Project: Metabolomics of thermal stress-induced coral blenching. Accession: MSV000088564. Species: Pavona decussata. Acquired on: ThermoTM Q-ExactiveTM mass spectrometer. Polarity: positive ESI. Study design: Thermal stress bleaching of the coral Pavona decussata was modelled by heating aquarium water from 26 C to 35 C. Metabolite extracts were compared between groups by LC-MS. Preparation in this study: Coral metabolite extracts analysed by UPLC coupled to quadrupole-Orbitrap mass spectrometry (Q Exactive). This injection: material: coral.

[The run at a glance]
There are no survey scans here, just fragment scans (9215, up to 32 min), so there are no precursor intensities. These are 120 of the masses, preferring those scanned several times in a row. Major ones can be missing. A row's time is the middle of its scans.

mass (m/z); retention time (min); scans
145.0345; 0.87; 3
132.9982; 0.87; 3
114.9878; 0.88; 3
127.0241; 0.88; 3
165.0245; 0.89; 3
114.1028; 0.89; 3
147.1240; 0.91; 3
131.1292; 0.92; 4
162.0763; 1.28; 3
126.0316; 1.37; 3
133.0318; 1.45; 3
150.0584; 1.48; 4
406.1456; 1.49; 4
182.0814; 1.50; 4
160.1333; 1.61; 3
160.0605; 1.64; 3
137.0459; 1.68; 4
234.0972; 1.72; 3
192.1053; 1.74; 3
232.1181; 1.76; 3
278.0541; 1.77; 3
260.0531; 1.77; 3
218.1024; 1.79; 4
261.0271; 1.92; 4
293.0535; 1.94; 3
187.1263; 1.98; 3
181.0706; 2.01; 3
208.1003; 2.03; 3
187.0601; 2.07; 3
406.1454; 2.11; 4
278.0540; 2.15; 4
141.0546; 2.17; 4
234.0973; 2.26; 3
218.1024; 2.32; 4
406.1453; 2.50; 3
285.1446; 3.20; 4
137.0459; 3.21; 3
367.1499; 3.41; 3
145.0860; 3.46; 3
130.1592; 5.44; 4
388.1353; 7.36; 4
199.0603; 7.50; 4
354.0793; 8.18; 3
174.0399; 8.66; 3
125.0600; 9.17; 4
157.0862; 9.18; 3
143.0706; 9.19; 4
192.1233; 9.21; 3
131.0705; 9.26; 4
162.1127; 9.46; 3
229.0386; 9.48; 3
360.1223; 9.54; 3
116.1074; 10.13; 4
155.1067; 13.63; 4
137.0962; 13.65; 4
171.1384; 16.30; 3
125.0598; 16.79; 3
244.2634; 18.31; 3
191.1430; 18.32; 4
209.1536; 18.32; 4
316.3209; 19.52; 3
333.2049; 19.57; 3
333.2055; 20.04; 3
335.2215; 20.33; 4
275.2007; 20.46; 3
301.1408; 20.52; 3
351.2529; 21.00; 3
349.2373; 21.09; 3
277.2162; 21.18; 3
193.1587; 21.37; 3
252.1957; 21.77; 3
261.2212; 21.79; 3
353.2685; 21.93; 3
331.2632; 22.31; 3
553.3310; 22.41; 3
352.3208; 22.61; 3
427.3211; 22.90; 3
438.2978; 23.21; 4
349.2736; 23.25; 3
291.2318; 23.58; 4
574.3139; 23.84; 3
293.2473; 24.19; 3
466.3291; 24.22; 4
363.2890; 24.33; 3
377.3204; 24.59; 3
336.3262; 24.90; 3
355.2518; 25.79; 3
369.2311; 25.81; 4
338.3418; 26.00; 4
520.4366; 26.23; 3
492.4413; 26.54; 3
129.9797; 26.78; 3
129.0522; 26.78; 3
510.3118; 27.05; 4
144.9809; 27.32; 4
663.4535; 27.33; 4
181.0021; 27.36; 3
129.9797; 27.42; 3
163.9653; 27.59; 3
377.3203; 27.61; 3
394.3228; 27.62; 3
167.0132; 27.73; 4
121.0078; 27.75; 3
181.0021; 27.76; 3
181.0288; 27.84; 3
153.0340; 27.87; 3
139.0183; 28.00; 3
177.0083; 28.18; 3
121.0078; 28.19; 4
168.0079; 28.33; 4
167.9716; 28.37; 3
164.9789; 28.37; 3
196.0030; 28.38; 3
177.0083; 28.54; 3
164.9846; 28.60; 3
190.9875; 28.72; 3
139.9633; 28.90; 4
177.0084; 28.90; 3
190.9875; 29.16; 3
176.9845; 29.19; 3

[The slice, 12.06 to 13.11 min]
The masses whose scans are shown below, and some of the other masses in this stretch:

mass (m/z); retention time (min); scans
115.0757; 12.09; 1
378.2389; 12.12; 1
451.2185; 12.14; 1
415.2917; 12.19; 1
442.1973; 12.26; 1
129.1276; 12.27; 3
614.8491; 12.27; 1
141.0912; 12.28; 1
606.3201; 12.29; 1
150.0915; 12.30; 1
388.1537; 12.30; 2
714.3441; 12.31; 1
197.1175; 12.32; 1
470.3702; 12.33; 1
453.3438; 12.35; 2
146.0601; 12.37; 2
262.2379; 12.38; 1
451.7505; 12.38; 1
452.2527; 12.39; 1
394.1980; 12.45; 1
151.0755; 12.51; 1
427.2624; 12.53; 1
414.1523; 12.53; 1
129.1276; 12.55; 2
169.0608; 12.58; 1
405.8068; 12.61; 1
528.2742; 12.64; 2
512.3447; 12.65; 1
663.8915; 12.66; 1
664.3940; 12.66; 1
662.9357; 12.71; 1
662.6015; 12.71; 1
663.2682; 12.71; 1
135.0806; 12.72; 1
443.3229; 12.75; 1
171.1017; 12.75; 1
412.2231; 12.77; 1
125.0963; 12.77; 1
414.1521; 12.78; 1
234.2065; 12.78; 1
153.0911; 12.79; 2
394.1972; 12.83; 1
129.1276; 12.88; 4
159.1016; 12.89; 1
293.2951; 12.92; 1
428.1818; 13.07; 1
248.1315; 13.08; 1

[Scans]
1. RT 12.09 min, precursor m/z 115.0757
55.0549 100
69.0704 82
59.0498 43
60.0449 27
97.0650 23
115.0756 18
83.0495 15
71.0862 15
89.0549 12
C6H11O2+; most likely C6H10O2 as [M+H]+. No structure assigned.
Peak formulas, by exact mass:
- 115.0756 precursor
- 97.0650 C6H9O+ (loss of H2O)
- 83.0495 C5H7O+ (loss of CH4O)
- 71.0862 C5H11+ (loss of CO2)
- 69.0704 C5H9+ (loss of CH2O2)
- 59.0498 C3H7O+ (loss of C3H4O)
- 55.0549 C4H7+ (loss of C2H4O2)

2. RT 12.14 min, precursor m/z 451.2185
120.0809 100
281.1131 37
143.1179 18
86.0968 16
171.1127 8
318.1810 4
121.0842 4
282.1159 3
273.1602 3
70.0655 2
C21H31N4O7+; most likely C21H30N4O7 as [M+H]+. No structure assigned. Likely class: Polypeptides.
Peak formulas, by exact mass:
- 318.1810 C17H24N3O3+
- 281.1131 C13H17N2O5+
- 171.1127 C8H15N2O2+
- 143.1179 C7H15N2O+
- 120.0809 C8H10N+
- 86.0968 C5H12N+

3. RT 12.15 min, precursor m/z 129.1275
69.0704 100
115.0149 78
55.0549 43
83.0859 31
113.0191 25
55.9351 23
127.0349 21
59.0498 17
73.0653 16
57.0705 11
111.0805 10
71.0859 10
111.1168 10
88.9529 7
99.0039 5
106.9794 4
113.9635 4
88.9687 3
C8H17O+; most likely C8H16O as [M+H]+. No structure assigned.
Possible structures for C8H16O [M+H]+ (probability):
- 1-Octen-3-ol, C=CC(O)CCCCC (44%)
- not listed (56%)
Peak formulas, by exact mass:
- 111.1168 C8H15+ (loss of H2O)
- 83.0859 C6H11+ (loss of C2H6O)
- 73.0653 C4H9O+ (loss of C4H8)
- 71.0859 C5H11+ (loss of C3H6O)
- 69.0704 C5H9+ (loss of C3H8O)
- 59.0498 C3H7O+ (loss of C5H10)
- 57.0705 C4H9+ (loss of C4H8O)
- 55.0549 C4H7+ (loss of C4H10O)

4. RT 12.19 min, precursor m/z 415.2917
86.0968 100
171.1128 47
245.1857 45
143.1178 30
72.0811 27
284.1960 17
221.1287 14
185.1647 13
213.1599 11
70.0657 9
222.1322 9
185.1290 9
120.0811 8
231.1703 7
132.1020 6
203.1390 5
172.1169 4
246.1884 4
C20H39N4O5+; most likely C20H38N4O5 as [M+H]+. No structure assigned.
Peak formulas, by exact mass:
- 245.1857 C12H25N2O3+
- 231.1703 C11H23N2O3+
- 221.1287 C12H17N2O2+
- 213.1599 C11H21N2O2+
- 203.1390 C9H19N2O3+
- 185.1647 C10H21N2O+
- 185.1290 C9H17N2O2+
- 171.1128 C8H15N2O2+
- 143.1178 C7H15N2O+
- 132.1020 C6H14NO2+
- 120.0811 C8H10N+
- 86.0968 C5H12N+
- 72.0811 C4H10N+
- 70.0657 C4H8N+

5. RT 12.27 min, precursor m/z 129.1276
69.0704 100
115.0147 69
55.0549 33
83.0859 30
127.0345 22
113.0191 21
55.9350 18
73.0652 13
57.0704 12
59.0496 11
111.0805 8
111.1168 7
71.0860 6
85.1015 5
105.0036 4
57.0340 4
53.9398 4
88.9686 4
C8H17O+; most likely C8H16O as [M+H]+. No structure assigned.
Possible structures for C8H16O [M+H]+ (probability):
- 1-Octen-3-ol, C=CC(O)CCCCC (44%)
- not listed (56%)
Peak formulas, by exact mass:
- 111.1168 C8H15+ (loss of H2O)
- 85.1015 C6H13+ (loss of C2H4O)
- 83.0859 C6H11+ (loss of C2H6O)
- 73.0652 C4H9O+ (loss of C4H8)
- 71.0860 C5H11+ (loss of C3H6O)
- 69.0704 C5H9+ (loss of C3H8O)
- 59.0496 C3H7O+ (loss of C5H10)
- 57.0704 C4H9+ (loss of C4H8O)
- 57.0340 C3H5O+ (loss of C5H12)
- 55.0549 C4H7+ (loss of C4H10O)

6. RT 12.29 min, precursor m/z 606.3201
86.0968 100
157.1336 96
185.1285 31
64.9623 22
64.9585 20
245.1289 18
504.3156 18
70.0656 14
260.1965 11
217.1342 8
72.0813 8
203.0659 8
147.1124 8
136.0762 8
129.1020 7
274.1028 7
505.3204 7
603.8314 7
Fragments with one fitting formula: 157.1336 C8H17N2O+, 136.0762 C8H10NO+, 86.0968 C5H12N+, 72.0813 C4H10N+, 70.0656 C4H8N+. Commonly read as 86.0968 (leucine or isoleucine immonium), though other structures fit. No confident formula. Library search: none.

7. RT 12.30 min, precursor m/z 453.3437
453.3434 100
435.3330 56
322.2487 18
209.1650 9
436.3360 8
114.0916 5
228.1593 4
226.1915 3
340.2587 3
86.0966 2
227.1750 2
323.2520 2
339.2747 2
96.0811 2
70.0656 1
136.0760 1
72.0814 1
[M+H]+ of C24H44N4O4; best candidate, uncertain: O=C1CCCCCNC(=O)CCCCCNC(=O)CCCCCNC(=O)CCCCCN1. Likely class: Lactams.
Possible structures for C24H44N4O4 [M+H]+ (probability):
- O=C1CCCCCNC(=O)CCCCCNC(=O)CCCCCNC(=O)CCCCCN1 (65%)
- not listed (35%)
Peak formulas, by exact mass:
- 453.3434 precursor
- 435.3330 C24H43N4O3+ (loss of H2O)
- 322.2487 C18H32N3O2+
- 228.1593 C12H22NO3+
- 226.1915 C12H24N3O+
- 209.1650 C12H21N2O+
- 114.0916 C6H12NO+
- 86.0966 C5H12N+

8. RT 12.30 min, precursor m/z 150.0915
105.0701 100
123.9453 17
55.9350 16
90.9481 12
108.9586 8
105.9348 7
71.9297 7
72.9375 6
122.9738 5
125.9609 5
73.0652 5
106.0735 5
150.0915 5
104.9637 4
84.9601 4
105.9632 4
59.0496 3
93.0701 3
Composition C9H12NO+; not identified further.
Peak formulas, by exact mass:
- 150.0915 precursor
- 105.0701 C8H9+ (loss of CH3NO)
- 73.0652 C4H9O+ (loss of C5H3N)

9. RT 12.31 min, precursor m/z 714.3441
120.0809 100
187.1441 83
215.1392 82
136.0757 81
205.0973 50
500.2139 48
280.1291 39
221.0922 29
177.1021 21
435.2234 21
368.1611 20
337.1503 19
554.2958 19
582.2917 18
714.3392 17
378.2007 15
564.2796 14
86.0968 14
C34H48N7O10+; most likely C34H47N7O10 as [M+H]+. No structure assigned.
Peak formulas, by exact mass:
- 714.3392 precursor
- 564.2796 C25H38N7O8+
- 500.2139 C24H30N5O7+
- 368.1611 C20H22N3O4+
- 280.1291 C13H18N3O4+
- 221.0922 C11H13N2O3+
- 215.1392 C10H19N2O3+
- 205.0973 C11H13N2O2+
- 187.1441 C9H19N2O2+
- 177.1021 C10H13N2O+
- 136.0757 C8H10NO+
- 120.0809 C8H10N+
- 86.0968 C5H12N+

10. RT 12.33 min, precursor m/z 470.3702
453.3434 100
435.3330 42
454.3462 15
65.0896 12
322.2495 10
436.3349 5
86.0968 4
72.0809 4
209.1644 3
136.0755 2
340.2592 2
Elutes with scan 7, and the two masses fit one molecule, C24H44N4O4, as [M+H]+ there and [M+NH4]+ here. The ion is then C24H48N5O4+.
Possible structures for C24H44N4O4 [M+NH4]+ (probability):
- O=C1CCCCCNC(=O)CCCCCNC(=O)CCCCCNC(=O)CCCCCN1 (34%)
- CC(C)CC1NC(=O)C(CC(C)C)NC(=O)C(CC(C)C)NC(=O)C(CC(C)C)NC1=O (6%)
- not listed (60%)
Peak formulas, by exact mass:
- 453.3434 C24H45N4O4+ (loss of NH3)
- 435.3330 C24H43N4O3+ (loss of H2O + NH3)
- 322.2495 C18H32N3O2+
- 86.0968 C5H12N+

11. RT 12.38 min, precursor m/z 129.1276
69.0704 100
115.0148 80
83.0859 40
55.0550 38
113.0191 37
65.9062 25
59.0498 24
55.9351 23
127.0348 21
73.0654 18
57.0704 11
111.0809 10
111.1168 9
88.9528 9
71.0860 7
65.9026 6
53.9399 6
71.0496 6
C8H17O+; most likely C8H16O as [M+H]+. No structure assigned.
Possible structures for C8H16O [M+H]+ (probability):
- 1-Octen-3-ol, C=CC(O)CCCCC (44%)
- not listed (56%)
Peak formulas, by exact mass:
- 111.1168 C8H15+ (loss of H2O)
- 83.0859 C6H11+ (loss of C2H6O)
- 73.0654 C4H9O+ (loss of C4H8)
- 71.0860 C5H11+ (loss of C3H6O)
- 71.0496 C4H7O+ (loss of C4H10)
- 69.0704 C5H9+ (loss of C3H8O)
- 59.0498 C3H7O+ (loss of C5H10)
- 57.0704 C4H9+ (loss of C4H8O)
- 55.0550 C4H7+ (loss of C4H10O)

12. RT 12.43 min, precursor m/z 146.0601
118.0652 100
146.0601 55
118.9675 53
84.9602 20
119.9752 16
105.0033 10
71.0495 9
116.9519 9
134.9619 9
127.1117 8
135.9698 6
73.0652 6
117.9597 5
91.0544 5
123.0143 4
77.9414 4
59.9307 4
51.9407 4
Composition C9H8NO+; not identified further.
Peak formulas, by exact mass:
- 146.0601 precursor
- 118.0652 C8H8N+ (loss of CO)
- 91.0544 C7H7+ (loss of C2HNO)

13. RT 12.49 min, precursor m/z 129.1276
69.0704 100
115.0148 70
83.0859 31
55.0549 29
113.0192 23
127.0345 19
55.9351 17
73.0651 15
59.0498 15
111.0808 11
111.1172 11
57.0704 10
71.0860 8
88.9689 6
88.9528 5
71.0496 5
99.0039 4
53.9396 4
C8H17O+; most likely C8H16O as [M+H]+. No structure assigned.
Possible structures for C8H16O [M+H]+ (probability):
- 1-Octen-3-ol, C=CC(O)CCCCC (44%)
- not listed (56%)
Peak formulas, by exact mass:
- 111.1172 C8H15+ (loss of H2O)
- 83.0859 C6H11+ (loss of C2H6O)
- 73.0651 C4H9O+ (loss of C4H8)
- 71.0860 C5H11+ (loss of C3H6O)
- 71.0496 C4H7O+ (loss of C4H10)
- 69.0704 C5H9+ (loss of C3H8O)
- 59.0498 C3H7O+ (loss of C5H10)
- 57.0704 C4H9+ (loss of C4H8O)
- 55.0549 C4H7+ (loss of C4H10O)

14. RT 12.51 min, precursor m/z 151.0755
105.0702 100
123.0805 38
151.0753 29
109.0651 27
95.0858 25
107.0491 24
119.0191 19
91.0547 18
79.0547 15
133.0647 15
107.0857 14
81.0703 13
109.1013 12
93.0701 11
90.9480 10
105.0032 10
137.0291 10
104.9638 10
Composition C9H11O2+; not identified further.
Peak formulas, by exact mass:
- 151.0753 precursor
- 133.0647 C9H9O+ (loss of H2O)
- 123.0805 C8H11O+ (loss of CO)
- 109.0651 C7H9O+ (loss of C2H2O)
- 107.0857 C8H11+ (loss of CO2)
- 107.0491 C7H7O+ (loss of C2H4O)
- 105.0702 C8H9+ (loss of CH2O2)
- 95.0858 C7H11+ (loss of C2O2)
- 93.0701 C7H9+ (loss of C2H2O2)
- 91.0547 C7H7+ (loss of C2H4O2)
- 81.0703 C6H9+ (loss of C3H2O2)
- 79.0547 C6H7+ (loss of C3H4O2)

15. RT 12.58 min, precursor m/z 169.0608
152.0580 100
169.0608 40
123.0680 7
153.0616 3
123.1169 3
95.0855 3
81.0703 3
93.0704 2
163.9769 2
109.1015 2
C7H9N2O3+; most likely C7H8N2O3 as [M+H]+. No structure assigned. Likely class: Benzene and substituted derivatives.
Possible structures for C7H8N2O3 [M+H]+ (probability):
- 2-methoxy-5-nitroaniline, COc1ccc([N+](=O)[O-])cc1N (35%)
- 2-Methoxy-4-nitroaniline, COc1cc([N+](=O)[O-])ccc1N (27%)
- not listed (38%)
Peak formulas, by exact mass:
- 169.0608 precursor
- 152.0580 C7H8N2O2+•

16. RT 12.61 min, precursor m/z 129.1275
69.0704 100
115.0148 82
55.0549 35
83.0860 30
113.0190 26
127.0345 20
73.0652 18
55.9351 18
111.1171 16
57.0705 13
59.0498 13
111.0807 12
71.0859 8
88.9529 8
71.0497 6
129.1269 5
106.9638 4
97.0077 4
C8H17O+; most likely C8H16O as [M+H]+. No structure assigned.
Possible structures for C8H16O [M+H]+ (probability):
- 1-Octen-3-ol, C=CC(O)CCCCC (44%)
- not listed (56%)
Peak formulas, by exact mass:
- 129.1269 precursor
- 111.1171 C8H15+ (loss of H2O)
- 83.0860 C6H11+ (loss of C2H6O)
- 73.0652 C4H9O+ (loss of C4H8)
- 71.0859 C5H11+ (loss of C3H6O)
- 71.0497 C4H7O+ (loss of C4H10)
- 69.0704 C5H9+ (loss of C3H8O)
- 59.0498 C3H7O+ (loss of C5H10)
- 57.0705 C4H9+ (loss of C4H8O)
- 55.0549 C4H7+ (loss of C4H10O)

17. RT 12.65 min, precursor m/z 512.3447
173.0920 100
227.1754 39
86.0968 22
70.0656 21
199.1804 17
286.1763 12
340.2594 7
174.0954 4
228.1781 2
C25H46N5O6+; most likely C25H45N5O6 as [M+H]+. No structure assigned. Likely class: Polypeptides.
Peak formulas, by exact mass:
- 340.2594 C18H34N3O3+
- 286.1763 C13H24N3O4+
- 227.1754 C12H23N2O2+
- 199.1804 C11H23N2O+
- 173.0920 C7H13N2O3+
- 86.0968 C5H12N+
- 70.0656 C4H8N+

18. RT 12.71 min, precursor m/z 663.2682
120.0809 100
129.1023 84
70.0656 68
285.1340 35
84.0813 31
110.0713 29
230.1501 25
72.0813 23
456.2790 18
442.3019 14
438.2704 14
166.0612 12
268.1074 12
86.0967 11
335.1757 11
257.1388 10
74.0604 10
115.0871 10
Fragments with one fitting formula: 129.1023 C6H13N2O+, 120.0809 C8H10N+, 115.0871 C5H11N2O+, 110.0713 C5H8N3+, 86.0967 C5H12N+, 84.0813 C5H10N+, 74.0604 C3H8NO+, 72.0813 C4H10N+, 70.0656 C4H8N+. Commonly read as 120.0809 (phenylalanine immonium), 110.0713 (histidine immonium), 84.0813 (lysine or pipecolate immonium), though other structures fit. No confident formula. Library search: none.

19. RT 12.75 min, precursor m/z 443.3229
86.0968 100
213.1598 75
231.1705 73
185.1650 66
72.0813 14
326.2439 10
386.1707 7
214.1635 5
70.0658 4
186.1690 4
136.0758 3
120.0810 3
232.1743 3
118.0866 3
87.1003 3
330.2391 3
C22H43N4O5+; most likely C22H42N4O5 as [M+H]+. No structure assigned. Likely class: Polypeptides.
Possible structures for C22H42N4O5 [M+H]+ (probability):
- CC(C)CC(NC(=O)C(NC(=O)C(CC(C)C)NC(=O)C(N)C(C)C)C(C)C)C(=O)O (11%)
- not listed (89%)
Peak formulas, by exact mass:
- 326.2439 C17H32N3O3+
- 231.1705 C11H23N2O3+
- 213.1598 C11H21N2O2+
- 185.1650 C10H21N2O+
- 86.0968 C5H12N+
- 72.0813 C4H10N+
- 70.0658 C4H8N+

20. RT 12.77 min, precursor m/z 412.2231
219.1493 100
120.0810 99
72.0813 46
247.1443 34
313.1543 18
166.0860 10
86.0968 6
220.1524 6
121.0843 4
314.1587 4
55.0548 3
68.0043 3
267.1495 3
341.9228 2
C23H30N3O4+; most likely C23H29N3O4 as [M+H]+. No structure assigned.
Peak formulas, by exact mass:
- 313.1543 C18H21N2O3+ (loss of C5H9NO)
- 247.1443 C14H19N2O2+
- 219.1493 C13H19N2O+
- 166.0860 C9H12NO2+
- 120.0810 C8H10N+
- 86.0968 C5H12N+
- 72.0813 C4H10N+

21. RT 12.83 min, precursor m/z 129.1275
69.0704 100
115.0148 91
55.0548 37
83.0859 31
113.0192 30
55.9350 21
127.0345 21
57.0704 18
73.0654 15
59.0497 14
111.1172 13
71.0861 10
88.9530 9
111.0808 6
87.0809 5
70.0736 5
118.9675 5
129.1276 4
C8H17O+; most likely C8H16O as [M+H]+. No structure assigned.
Possible structures for C8H16O [M+H]+ (probability):
- 1-Octen-3-ol, C=CC(O)CCCCC (44%)
- not listed (56%)
Peak formulas, by exact mass:
- 129.1276 precursor
- 111.1172 C8H15+ (loss of H2O)
- 87.0809 C5H11O+ (loss of C3H6)
- 83.0859 C6H11+ (loss of C2H6O)
- 73.0654 C4H9O+ (loss of C4H8)
- 71.0861 C5H11+ (loss of C3H6O)
- 69.0704 C5H9+ (loss of C3H8O)
- 59.0497 C3H7O+ (loss of C5H10)
- 57.0704 C4H9+ (loss of C4H8O)
- 55.0548 C4H7+ (loss of C4H10O)

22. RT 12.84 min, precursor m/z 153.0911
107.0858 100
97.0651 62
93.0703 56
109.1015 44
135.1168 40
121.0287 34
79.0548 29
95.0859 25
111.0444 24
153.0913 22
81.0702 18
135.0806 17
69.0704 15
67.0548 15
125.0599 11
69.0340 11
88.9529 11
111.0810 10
C9H13O2+; most likely C9H12O2 as [M+H]+. No structure assigned.
Possible structures for C9H12O2 [M+H]+ (probability):
- 2-Propenyl 2,4-hexadienoate, C=CCOC(=O)C=CC=CC (7%)
- [(2Z,4Z)-hepta-2,4,6-trienyl] acetate, C=CC=CC=CCOC(C)=O (4%)
- not listed (89%)
Peak formulas, by exact mass:
- 153.0913 precursor
- 135.0806 C9H11O+ (loss of H2O)
- 125.0599 C7H9O2+ (loss of C2H4)
- 111.0810 C7H11O+ (loss of C2H2O)
- 111.0444 C6H7O2+ (loss of C3H6)
- 109.1015 C8H13+ (loss of CO2)
- 107.0858 C8H11+ (loss of CH2O2)
- 97.0651 C6H9O+ (loss of C3H4O)
- 95.0859 C7H11+ (loss of C2H2O2)
- 93.0703 C7H9+ (loss of C2H4O2)
- 81.0702 C6H9+ (loss of C3H4O2)
- 79.0548 C6H7+ (loss of C3H6O2)
- 69.0704 C5H9+ (loss of C4H4O2)
- 69.0340 C4H5O+ (loss of C5H8O)
- 67.0548 C5H7+ (loss of C4H6O2)

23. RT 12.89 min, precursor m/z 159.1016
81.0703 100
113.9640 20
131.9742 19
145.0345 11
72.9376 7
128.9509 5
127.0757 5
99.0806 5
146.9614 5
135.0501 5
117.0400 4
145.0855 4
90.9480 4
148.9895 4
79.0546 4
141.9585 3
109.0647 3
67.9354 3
C8H15O3+; most likely C8H14O3 as [M+H]+. No structure assigned.
Peak formulas, by exact mass:
- 145.0855 C7H13O3+ (loss of CH2)
- 127.0757 C7H11O2+ (loss of CH4O)
- 99.0806 C6H11O+ (loss of C2H4O2)
- 81.0703 C6H9+ (loss of C2H6O3)

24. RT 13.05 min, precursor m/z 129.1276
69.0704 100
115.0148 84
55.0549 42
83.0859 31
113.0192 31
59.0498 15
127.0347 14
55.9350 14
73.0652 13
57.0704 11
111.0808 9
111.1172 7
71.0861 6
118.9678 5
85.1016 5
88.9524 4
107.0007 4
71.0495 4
C8H17O+; most likely C8H16O as [M+H]+. No structure assigned.
Possible structures for C8H16O [M+H]+ (probability):
- 1-Octen-3-ol, C=CC(O)CCCCC (44%)
- not listed (56%)
Peak formulas, by exact mass:
- 111.1172 C8H15+ (loss of H2O)
- 85.1016 C6H13+ (loss of C2H4O)
- 83.0859 C6H11+ (loss of C2H6O)
- 73.0652 C4H9O+ (loss of C4H8)
- 71.0861 C5H11+ (loss of C3H6O)
- 69.0704 C5H9+ (loss of C3H8O)
- 59.0498 C3H7O+ (loss of C5H10)
- 57.0704 C4H9+ (loss of C4H8O)
- 55.0549 C4H7+ (loss of C4H10O)

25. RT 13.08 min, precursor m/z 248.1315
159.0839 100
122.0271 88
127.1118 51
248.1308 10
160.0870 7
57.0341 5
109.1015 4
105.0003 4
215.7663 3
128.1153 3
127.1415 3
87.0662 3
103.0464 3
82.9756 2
C11H22NO3S+; most likely C11H21NO3S as [M+H]+. No structure assigned.
Possible structures for C11H21NO3S [M+H]+ (probability):
- CCCCCC(=O)CCSCC(N)C(=O)O (in silico) (10%)
- not listed (90%)
Peak formulas, by exact mass:
- 248.1308 precursor
- 159.0839 C8H15OS+ (loss of C3H7NO2)
- 127.1118 C8H15O+
- 122.0271 C3H8NO2S+
- 109.1015 C8H13+
- 57.0341 C3H5O+

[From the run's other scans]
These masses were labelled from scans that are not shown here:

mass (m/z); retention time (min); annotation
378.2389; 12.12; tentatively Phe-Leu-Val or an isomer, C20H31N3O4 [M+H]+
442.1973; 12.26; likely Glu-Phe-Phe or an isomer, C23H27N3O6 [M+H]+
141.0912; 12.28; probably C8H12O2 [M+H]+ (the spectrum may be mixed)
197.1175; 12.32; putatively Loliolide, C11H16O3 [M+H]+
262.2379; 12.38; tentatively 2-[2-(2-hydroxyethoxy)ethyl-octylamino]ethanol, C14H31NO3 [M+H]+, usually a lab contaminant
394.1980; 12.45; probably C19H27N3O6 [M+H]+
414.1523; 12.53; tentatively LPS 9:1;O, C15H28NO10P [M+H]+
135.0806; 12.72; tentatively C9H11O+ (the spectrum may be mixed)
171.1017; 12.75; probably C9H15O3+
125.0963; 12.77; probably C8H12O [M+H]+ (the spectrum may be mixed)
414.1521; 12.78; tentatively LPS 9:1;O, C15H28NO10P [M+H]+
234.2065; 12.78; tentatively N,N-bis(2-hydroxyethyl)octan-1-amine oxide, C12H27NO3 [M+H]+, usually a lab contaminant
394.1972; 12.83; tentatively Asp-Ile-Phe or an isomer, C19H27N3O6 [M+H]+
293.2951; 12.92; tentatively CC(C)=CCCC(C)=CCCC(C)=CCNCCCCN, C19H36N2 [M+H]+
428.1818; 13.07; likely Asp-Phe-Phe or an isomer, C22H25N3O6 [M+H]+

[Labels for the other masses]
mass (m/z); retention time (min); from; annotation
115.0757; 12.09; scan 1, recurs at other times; probably C6H10O2 [M+H]+ (perhaps background, or a peak's tail)
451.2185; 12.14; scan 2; probably C21H30N4O7 [M+H]+
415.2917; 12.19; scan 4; probably C20H38N4O5 [M+H]+
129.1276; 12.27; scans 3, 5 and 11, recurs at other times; probably C8H16O [M+H]+ (perhaps background, or a peak's tail)
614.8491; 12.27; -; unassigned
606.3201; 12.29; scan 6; unassigned
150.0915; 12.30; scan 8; C9H12NO+
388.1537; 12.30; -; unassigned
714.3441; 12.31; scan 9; probably C34H47N7O10 [M+H]+
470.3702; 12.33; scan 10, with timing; probably [M+NH4]+ of the molecule that gives 453.3438 (tentatively O=C1CCCCCNC(=O)CCCCCNC(=O)CCCCCNC(=O)CCCCCN1), usually a lab contaminant
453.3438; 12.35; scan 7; tentatively O=C1CCCCCNC(=O)CCCCCNC(=O)CCCCCNC(=O)CCCCCN1, C24H44N4O4 [M+H]+, usually a lab contaminant
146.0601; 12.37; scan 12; C9H8NO+
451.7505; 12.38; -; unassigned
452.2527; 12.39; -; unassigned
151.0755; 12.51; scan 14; C9H11O2+
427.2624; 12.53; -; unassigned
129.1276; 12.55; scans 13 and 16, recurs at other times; probably C8H16O [M+H]+ (perhaps background, or a peak's tail)
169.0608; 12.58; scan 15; probably C7H8N2O3 [M+H]+
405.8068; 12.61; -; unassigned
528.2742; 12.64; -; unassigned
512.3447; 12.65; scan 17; probably C25H45N5O6 [M+H]+
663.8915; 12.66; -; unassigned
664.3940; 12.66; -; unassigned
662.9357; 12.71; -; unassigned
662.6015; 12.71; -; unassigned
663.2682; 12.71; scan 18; unassigned
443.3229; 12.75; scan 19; probably C22H42N4O5 [M+H]+
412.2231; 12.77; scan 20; probably C23H29N3O4 [M+H]+
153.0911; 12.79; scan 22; probably C9H12O2 [M+H]+
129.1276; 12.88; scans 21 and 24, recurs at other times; probably C8H16O [M+H]+ (perhaps background, or a peak's tail)
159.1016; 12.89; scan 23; probably C8H14O3 [M+H]+
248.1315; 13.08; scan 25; probably C11H21NO3S [M+H]+

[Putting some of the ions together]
- At 12.35 min, 2 masses probably come from one molecule, tentatively O=C1CCCCCNC(=O)CCCCCNC(=O)CCCCCNC(=O)CCCCCN1 (C24H44N4O4), usually a lab contaminant: 453.3438 [M+H]+ and 470.3702 [M+NH4]+.